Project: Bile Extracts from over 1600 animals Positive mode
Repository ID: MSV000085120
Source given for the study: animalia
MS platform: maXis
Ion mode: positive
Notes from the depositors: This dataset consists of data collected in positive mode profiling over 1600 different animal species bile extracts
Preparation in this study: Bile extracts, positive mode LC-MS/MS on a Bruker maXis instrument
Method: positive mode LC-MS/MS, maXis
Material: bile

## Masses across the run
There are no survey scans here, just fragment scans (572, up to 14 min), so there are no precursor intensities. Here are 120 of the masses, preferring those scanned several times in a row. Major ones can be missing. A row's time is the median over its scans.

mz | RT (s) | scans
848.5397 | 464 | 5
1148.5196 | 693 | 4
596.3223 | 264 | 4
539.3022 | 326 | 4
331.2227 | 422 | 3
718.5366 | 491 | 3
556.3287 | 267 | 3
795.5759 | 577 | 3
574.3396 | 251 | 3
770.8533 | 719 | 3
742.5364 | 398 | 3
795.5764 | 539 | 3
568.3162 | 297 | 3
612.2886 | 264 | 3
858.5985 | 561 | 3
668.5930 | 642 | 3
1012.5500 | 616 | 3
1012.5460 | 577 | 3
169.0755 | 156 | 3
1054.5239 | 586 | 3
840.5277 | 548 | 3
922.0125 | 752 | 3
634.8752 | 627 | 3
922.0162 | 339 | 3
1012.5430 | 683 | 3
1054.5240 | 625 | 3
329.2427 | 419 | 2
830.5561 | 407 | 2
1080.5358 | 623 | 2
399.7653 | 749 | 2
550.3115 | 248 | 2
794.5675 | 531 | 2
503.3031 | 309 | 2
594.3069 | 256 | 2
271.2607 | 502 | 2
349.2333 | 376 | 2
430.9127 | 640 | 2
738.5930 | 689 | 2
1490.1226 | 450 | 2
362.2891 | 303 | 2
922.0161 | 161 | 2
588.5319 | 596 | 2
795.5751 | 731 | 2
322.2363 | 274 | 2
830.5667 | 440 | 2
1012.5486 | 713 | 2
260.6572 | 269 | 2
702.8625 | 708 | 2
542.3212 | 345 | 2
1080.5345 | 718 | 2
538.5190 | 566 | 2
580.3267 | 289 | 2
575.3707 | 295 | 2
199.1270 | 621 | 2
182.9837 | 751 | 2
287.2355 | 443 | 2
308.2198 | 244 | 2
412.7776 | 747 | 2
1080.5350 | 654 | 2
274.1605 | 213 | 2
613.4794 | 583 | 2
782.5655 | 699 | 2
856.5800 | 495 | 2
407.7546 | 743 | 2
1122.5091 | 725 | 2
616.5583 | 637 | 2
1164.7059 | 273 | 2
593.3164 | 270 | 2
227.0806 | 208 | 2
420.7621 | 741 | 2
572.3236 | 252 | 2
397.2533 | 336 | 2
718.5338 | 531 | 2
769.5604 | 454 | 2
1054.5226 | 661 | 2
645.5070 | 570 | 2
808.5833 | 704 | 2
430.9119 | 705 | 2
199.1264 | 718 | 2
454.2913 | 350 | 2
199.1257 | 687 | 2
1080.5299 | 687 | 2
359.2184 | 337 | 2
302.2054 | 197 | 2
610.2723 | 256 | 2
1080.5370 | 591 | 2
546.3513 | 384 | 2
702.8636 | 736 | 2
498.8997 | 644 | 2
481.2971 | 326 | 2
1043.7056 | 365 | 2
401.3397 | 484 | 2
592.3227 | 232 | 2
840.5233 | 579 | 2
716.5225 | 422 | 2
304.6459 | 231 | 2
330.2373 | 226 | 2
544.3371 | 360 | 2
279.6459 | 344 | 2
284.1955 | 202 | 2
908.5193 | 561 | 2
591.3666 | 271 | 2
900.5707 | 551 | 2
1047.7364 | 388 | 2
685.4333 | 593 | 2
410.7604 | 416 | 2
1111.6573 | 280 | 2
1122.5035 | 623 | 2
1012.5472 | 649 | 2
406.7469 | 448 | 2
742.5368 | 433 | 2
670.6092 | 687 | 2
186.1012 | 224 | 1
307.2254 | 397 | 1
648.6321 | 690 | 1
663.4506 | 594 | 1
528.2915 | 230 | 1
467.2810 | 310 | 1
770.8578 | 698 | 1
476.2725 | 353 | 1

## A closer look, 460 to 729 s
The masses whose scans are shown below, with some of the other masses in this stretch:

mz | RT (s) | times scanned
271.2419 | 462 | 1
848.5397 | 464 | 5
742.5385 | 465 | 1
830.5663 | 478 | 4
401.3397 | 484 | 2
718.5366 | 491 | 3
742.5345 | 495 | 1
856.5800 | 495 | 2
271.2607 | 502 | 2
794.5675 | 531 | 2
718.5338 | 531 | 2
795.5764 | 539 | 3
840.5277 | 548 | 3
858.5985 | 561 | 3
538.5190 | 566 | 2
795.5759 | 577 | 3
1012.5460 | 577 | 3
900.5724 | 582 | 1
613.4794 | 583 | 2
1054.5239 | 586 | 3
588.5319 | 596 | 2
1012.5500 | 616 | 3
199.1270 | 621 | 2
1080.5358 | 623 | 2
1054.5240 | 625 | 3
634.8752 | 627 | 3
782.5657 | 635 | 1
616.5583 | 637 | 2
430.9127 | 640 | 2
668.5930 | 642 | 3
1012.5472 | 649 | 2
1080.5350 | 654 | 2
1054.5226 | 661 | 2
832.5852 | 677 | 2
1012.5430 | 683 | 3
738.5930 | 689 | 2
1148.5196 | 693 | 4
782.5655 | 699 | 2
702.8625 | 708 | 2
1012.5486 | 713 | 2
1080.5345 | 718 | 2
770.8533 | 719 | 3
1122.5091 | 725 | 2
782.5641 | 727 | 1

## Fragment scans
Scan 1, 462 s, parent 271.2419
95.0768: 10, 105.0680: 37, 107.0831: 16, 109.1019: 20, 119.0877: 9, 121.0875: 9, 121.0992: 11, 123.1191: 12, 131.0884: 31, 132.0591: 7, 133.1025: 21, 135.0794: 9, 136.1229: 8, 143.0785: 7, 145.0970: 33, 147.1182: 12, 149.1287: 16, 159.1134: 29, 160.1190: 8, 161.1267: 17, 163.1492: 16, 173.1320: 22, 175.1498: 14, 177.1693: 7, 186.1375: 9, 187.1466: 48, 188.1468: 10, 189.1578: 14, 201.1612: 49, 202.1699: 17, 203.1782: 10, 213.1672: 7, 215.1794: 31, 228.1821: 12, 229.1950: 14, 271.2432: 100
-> Losses from the precursor: C3H6 to 229.1950, C4H8 to 215.1794, C5H8 to 203.1782. Low-mass fragments fit 173.1320 C13H17+. Formula: undetermined. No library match.

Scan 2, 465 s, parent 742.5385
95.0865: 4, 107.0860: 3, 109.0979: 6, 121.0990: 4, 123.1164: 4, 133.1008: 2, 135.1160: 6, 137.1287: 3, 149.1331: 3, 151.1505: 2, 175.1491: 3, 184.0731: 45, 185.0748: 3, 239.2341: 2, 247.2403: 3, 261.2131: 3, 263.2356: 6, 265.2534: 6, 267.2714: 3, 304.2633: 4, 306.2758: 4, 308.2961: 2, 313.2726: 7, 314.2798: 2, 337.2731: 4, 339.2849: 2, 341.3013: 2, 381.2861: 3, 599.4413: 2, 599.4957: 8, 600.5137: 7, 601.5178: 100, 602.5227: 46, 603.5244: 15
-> Composition C41H77NO8P+; not identified further. Confidence 0.99. Class: Glycerophospholipids.
Peak assignments:
  135.1160 C10H15+
  263.2356 C18H31O+
  313.2726 C19H37O3+
  337.2731 C21H37O3+
  599.4957 C39H67O4+
  601.5178 C39H69O4+

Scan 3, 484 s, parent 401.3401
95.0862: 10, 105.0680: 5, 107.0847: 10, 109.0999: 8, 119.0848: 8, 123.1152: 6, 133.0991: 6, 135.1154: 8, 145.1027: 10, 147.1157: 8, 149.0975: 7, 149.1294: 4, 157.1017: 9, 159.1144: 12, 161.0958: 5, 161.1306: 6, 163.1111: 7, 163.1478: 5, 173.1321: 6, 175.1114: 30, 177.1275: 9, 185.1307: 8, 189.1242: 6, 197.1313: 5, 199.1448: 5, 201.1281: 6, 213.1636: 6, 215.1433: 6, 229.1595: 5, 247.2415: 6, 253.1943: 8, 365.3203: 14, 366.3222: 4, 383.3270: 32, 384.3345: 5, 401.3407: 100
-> C27H45O2+; most likely C27H44O2 as [M+H]+. No structure assigned. Confidence 0.94. Class: Steroids and steroid derivatives.
Peak assignments:
  107.0847 C8H11+
  109.0999 C8H13+
  119.0848 C9H11+
  123.1152 C9H15+
  135.1154 C10H15+
  147.1157 C11H15+
  161.0958 C11H13O+
  161.1306 C12H17+
  163.1111 C11H15O+
  163.1478 C12H19+
  173.1321 C13H17+
  175.1114 C12H15O+
  177.1275 C12H17O+
  185.1307 C14H17+
  197.1313 C15H17+
  213.1636 C16H21+
  247.2415 C18H31+
  365.3203 C27H41+ (loss of 2 H2O)
  383.3270 C27H43O+ (loss of H2O)
  384.3345 C27H44O+•
  401.3407 C27H45O2+ precursor

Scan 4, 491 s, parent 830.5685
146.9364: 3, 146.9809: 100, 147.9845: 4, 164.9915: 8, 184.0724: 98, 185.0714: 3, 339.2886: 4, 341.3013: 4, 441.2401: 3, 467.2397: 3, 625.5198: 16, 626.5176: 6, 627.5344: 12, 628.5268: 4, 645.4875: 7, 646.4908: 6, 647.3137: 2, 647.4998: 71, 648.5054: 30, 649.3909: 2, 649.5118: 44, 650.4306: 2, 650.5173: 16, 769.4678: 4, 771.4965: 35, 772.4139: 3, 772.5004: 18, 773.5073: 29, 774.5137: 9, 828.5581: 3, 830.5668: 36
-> Composition C46H82NNaO8P+; not identified further. Confidence 0.94. Class: Glycerophospholipids.
Peak assignments:
  146.9809 C2H5NaO4P+
  164.9915 C2H7NaO5P+
  339.2886 C21H39O3+
  626.5176 C35H74NNaO4P+
  645.4875 C43H65O4+
  772.5004 C43H74NaO8P+•
  773.5073 C43H75NaO8P+ (loss of C3H7N)
  830.5668 C46H82NNaO8P+ precursor

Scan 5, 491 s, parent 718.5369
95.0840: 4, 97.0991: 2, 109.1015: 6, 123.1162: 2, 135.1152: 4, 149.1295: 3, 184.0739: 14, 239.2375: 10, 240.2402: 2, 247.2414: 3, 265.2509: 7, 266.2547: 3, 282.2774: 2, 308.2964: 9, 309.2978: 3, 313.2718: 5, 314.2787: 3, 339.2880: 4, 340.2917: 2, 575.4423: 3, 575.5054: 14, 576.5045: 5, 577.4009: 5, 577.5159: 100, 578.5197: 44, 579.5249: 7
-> Composition C39H77NO8P+; not identified further. Confidence 0.99. Class: Glycerophospholipids.
Peak assignments:
  95.0840 C7H11+
  109.1015 C8H13+
  135.1152 C10H15+
  265.2509 C18H33O+
  313.2718 C19H37O3+
  339.2880 C21H39O3+
  576.5045 C33H71NO4P+
  577.5159 C37H69O4+

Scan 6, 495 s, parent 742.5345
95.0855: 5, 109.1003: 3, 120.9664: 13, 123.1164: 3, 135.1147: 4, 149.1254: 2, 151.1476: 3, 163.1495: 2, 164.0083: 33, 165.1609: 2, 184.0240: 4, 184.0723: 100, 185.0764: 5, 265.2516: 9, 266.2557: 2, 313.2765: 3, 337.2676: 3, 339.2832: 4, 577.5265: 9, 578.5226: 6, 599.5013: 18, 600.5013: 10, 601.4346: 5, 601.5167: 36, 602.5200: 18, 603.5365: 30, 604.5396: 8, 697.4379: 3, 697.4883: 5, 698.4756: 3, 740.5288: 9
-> Composition C41H77NO8P+; not identified further. Confidence 0.99. Class: Glycerophospholipids.
Peak assignments:
  95.0855 C7H11+
  184.0240 C7H6NO5+
  265.2516 C18H33O+
  599.5013 C39H67O4+
  601.5167 C39H69O4+
  602.5200 C35H73NO4P+

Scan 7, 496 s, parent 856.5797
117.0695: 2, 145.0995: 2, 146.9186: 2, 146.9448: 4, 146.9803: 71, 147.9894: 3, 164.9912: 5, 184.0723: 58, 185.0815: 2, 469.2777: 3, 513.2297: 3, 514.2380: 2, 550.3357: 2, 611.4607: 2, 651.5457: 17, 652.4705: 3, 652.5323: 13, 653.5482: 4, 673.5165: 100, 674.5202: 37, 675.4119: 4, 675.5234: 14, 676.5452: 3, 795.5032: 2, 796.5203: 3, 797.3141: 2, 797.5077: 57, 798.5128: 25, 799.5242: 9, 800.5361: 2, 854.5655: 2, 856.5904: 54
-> Tentatively the lipid PC 40:6 (C48H84NO8P, [M+Na]+). Confidence 0.54.
Peak assignments:
  146.9448 CHNaO5P+
  146.9803 C2H5NaO4P+
  164.9912 C2H7NaO5P+
  652.5323 C37H76NNaO4P+
  797.5077 C45H75NaO8P+ (loss of C3H9N)
  799.5242 C45H77NaO8P+ (loss of C3H7N)

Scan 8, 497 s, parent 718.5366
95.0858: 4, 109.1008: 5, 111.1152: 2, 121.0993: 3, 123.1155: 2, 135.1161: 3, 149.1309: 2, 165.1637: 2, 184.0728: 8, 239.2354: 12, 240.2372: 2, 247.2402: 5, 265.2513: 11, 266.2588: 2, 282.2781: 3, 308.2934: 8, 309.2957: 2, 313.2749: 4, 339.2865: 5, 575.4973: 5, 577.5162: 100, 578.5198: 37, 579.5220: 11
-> Composition C39H77NO8P+; not identified further. Confidence 1.00. Class: Glycerophospholipids.
Peak assignments:
  95.0858 C7H11+
  109.1008 C8H13+
  239.2354 C16H31O+
  247.2402 C18H31+
  265.2513 C18H33O+
  308.2934 C20H38NO+
  339.2865 C21H39O3+
  575.4973 C37H67O4+
  577.5162 C37H69O4+

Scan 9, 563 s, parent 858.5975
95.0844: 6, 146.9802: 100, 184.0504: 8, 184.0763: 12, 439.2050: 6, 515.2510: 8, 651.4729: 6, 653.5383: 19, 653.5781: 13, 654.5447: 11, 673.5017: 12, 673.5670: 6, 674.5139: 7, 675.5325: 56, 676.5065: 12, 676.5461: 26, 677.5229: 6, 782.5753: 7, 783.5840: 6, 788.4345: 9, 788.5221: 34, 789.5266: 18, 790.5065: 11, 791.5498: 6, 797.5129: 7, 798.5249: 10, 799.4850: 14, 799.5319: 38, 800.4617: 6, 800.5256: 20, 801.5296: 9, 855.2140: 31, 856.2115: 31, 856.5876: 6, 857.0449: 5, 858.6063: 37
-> Best ion formula, uncertain: C48H86NNaO8P+. Confidence 0.59. Class: Glycerophospholipids.
Peak assignments:
  95.0844 C7H11+
  146.9802 C2H5NaO4P+
  515.2510 C27H41NaO6P+
  654.5447 C42H72NO4+
  788.5221 C44H78NaO8P+•
  789.5266 C43H77NNaO8P+•
  800.5256 C45H78NaO8P+•

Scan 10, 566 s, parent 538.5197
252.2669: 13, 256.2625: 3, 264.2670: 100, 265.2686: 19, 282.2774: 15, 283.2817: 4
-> Cer 18:1;O2/16:0, C34H67NO3, [M+H]+; ceramide by its class-specific fragments.
Peak assignments:
  252.2669 C17H34N+
  264.2670 C18H34N+
  282.2774 C18H36NO+

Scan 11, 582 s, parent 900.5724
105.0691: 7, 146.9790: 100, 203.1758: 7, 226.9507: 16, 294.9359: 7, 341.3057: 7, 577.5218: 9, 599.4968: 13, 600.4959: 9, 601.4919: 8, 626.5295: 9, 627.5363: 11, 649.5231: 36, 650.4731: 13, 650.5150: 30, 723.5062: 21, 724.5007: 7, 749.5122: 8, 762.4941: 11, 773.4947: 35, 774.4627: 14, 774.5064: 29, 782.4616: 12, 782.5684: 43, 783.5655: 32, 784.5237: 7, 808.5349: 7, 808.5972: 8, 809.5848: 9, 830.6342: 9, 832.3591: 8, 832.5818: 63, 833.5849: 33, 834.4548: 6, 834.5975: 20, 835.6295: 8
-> Best ion formula, uncertain: C49H84NNaO10P+. This ion alone may not settle the call. Confidence 0.59.
Peak assignments:
  105.0691 C8H9+
  146.9790 C3HNO6+•
  833.5849 C48H84NO8P+•

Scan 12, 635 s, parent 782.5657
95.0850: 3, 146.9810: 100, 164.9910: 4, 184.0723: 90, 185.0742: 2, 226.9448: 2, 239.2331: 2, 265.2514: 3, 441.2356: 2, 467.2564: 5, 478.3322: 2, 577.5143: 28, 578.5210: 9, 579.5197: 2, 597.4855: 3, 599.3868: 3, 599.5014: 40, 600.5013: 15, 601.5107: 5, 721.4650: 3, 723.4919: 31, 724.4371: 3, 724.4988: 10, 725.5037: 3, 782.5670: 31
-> Composition C42H82NNaO8P+; not identified further. Confidence 0.97. Class: Glycerophospholipids.
Peak assignments:
  146.9810 C2H5NaO4P+
  164.9910 C2H7NaO5P+
  600.5013 C33H72NNaO4P+
  723.4919 C39H73NaO8P+ (loss of C3H9N)
  782.5670 C42H82NNaO8P+ precursor

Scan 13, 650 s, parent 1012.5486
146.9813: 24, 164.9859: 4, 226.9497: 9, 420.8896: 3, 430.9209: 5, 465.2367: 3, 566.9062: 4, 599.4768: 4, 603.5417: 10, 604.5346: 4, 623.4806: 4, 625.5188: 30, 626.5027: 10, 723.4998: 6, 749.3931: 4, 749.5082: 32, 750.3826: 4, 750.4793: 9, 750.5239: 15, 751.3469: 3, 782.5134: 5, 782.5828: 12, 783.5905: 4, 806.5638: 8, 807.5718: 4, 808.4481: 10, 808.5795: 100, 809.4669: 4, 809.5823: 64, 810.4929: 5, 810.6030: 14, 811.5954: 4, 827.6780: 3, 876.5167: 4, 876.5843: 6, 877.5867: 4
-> Best ion formula, uncertain: C53H84NNaO14P+. Confidence 0.70.
Peak assignments:
  146.9813 C2H5NaO4P+
  808.5795 C51H79NNaO5+
  809.4669 C45H71NaO9P+
Possible structures for C53H84NO14P [M+Na]+ (probability):
  47% Ridaforolimus, COC1CC2CCC(C)C(O)(O2)C(=O)C(=O)N2CCCCC2C(=O)OC(C(C)CC2CCC(OP(C)(C)=O)C(OC)C2)CC(=O)C(C)C=C(C)C(O)C(OC)C(=O)C(C)CC(C)C=CC=CC=C1C
  53% something else

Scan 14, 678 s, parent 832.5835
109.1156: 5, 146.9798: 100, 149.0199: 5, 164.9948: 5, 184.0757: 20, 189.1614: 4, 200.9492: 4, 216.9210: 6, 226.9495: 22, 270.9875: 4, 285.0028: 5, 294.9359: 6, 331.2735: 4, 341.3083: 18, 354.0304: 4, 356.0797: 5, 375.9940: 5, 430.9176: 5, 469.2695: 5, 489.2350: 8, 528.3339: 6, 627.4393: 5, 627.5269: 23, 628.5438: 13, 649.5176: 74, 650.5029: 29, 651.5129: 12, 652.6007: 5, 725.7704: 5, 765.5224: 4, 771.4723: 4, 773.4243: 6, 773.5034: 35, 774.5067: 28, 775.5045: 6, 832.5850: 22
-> Best ion formula, uncertain: C46H84NNaO8P+. Confidence 0.77. Class: Glycerophospholipids.
Peak assignments:
  146.9798 C2H5NaO4P+
  149.0199 C6H6NaO3+
  469.2695 C25H42O6P+
  489.2350 C25H39NaO6P+
  649.5176 C43H69O4+
  773.5034 C43H75NaO8P+ (loss of C3H9N)
  774.5067 C43H76NaO8P+•
  832.5850 C46H84NNaO8P+ precursor

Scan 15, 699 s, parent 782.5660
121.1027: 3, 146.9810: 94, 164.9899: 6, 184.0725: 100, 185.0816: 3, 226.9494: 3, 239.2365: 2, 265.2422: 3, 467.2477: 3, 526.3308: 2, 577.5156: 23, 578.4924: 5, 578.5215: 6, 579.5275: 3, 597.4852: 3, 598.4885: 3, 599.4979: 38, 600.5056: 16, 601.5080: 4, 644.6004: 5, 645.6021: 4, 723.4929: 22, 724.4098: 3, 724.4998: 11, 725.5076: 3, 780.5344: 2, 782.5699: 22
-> Composition C42H82NNaO8P+; not identified further. Confidence 0.97. Class: Glycerophospholipids.
Peak assignments:
  146.9810 C2H5NaO4P+
  723.4929 C39H73NaO8P+ (loss of C3H9N)
  782.5699 C42H82NNaO8P+ precursor

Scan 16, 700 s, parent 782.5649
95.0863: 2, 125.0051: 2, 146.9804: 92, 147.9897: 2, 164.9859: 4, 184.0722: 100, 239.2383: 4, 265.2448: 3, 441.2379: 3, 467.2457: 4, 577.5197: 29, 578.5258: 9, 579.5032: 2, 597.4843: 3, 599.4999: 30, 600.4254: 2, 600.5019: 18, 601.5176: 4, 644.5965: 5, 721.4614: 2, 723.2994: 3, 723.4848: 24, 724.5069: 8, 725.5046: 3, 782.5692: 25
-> Composition C42H82NNaO8P+; not identified further. Confidence 0.97. Class: Glycerophospholipids.
Peak assignments:
  146.9804 C2H5NaO4P+
  600.5019 C33H72NNaO4P+
  601.5176 C39H69O4+
  723.4848 C39H73NaO8P+ (loss of C3H9N)
  782.5692 C42H82NNaO8P+ precursor

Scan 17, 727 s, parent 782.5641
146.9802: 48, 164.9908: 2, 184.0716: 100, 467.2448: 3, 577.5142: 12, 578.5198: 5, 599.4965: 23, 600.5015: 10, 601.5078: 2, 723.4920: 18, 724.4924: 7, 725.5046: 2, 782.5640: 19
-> Composition C42H82NNaO8P+; not identified further. Confidence 0.97. Class: Glycerophospholipids.
Peak assignments:
  146.9802 C2H5NaO4P+
  723.4920 C39H73NaO8P+ (loss of C3H9N)
  782.5640 C42H82NNaO8P+ precursor

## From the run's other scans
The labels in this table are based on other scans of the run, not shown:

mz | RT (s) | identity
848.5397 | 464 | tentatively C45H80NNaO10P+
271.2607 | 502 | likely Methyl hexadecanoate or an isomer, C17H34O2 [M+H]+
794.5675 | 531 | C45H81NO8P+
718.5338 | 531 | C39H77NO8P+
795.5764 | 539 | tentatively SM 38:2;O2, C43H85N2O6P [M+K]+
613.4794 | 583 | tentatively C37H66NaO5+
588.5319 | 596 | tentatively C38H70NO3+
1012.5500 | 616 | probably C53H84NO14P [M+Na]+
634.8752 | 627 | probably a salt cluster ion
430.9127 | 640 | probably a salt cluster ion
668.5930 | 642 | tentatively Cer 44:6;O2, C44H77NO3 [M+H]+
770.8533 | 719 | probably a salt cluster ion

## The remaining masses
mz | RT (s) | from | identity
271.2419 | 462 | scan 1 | unknown
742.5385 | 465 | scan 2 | C41H77NO8P+
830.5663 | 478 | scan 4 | C46H82NNaO8P+
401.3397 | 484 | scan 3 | probably C27H44O2 [M+H]+
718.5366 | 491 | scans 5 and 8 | C39H77NO8P+
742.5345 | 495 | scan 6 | C41H77NO8P+
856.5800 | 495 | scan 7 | tentatively PC 40:6, C48H84NO8P [M+Na]+
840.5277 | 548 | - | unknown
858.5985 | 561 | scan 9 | tentatively C48H86NNaO8P+
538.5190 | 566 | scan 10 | Cer 18:1;O2/16:0, C34H67NO3 [M+H]+
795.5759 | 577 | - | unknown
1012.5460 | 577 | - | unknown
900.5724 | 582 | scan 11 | tentatively C49H84NNaO10P+
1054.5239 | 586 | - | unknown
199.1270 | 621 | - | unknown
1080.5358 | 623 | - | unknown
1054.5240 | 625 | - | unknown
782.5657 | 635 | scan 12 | C42H82NNaO8P+
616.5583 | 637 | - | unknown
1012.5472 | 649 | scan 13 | tentatively C53H84NNaO14P+
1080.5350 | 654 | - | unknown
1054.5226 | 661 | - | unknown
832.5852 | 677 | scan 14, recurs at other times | tentatively C46H84NNaO8P+ (perhaps background, or a peak's tail)
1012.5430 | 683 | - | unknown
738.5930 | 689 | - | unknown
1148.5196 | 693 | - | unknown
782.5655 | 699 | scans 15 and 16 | C42H82NNaO8P+
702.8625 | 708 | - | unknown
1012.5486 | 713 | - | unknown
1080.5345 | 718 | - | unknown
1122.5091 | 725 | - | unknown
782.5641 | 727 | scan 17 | C42H82NNaO8P+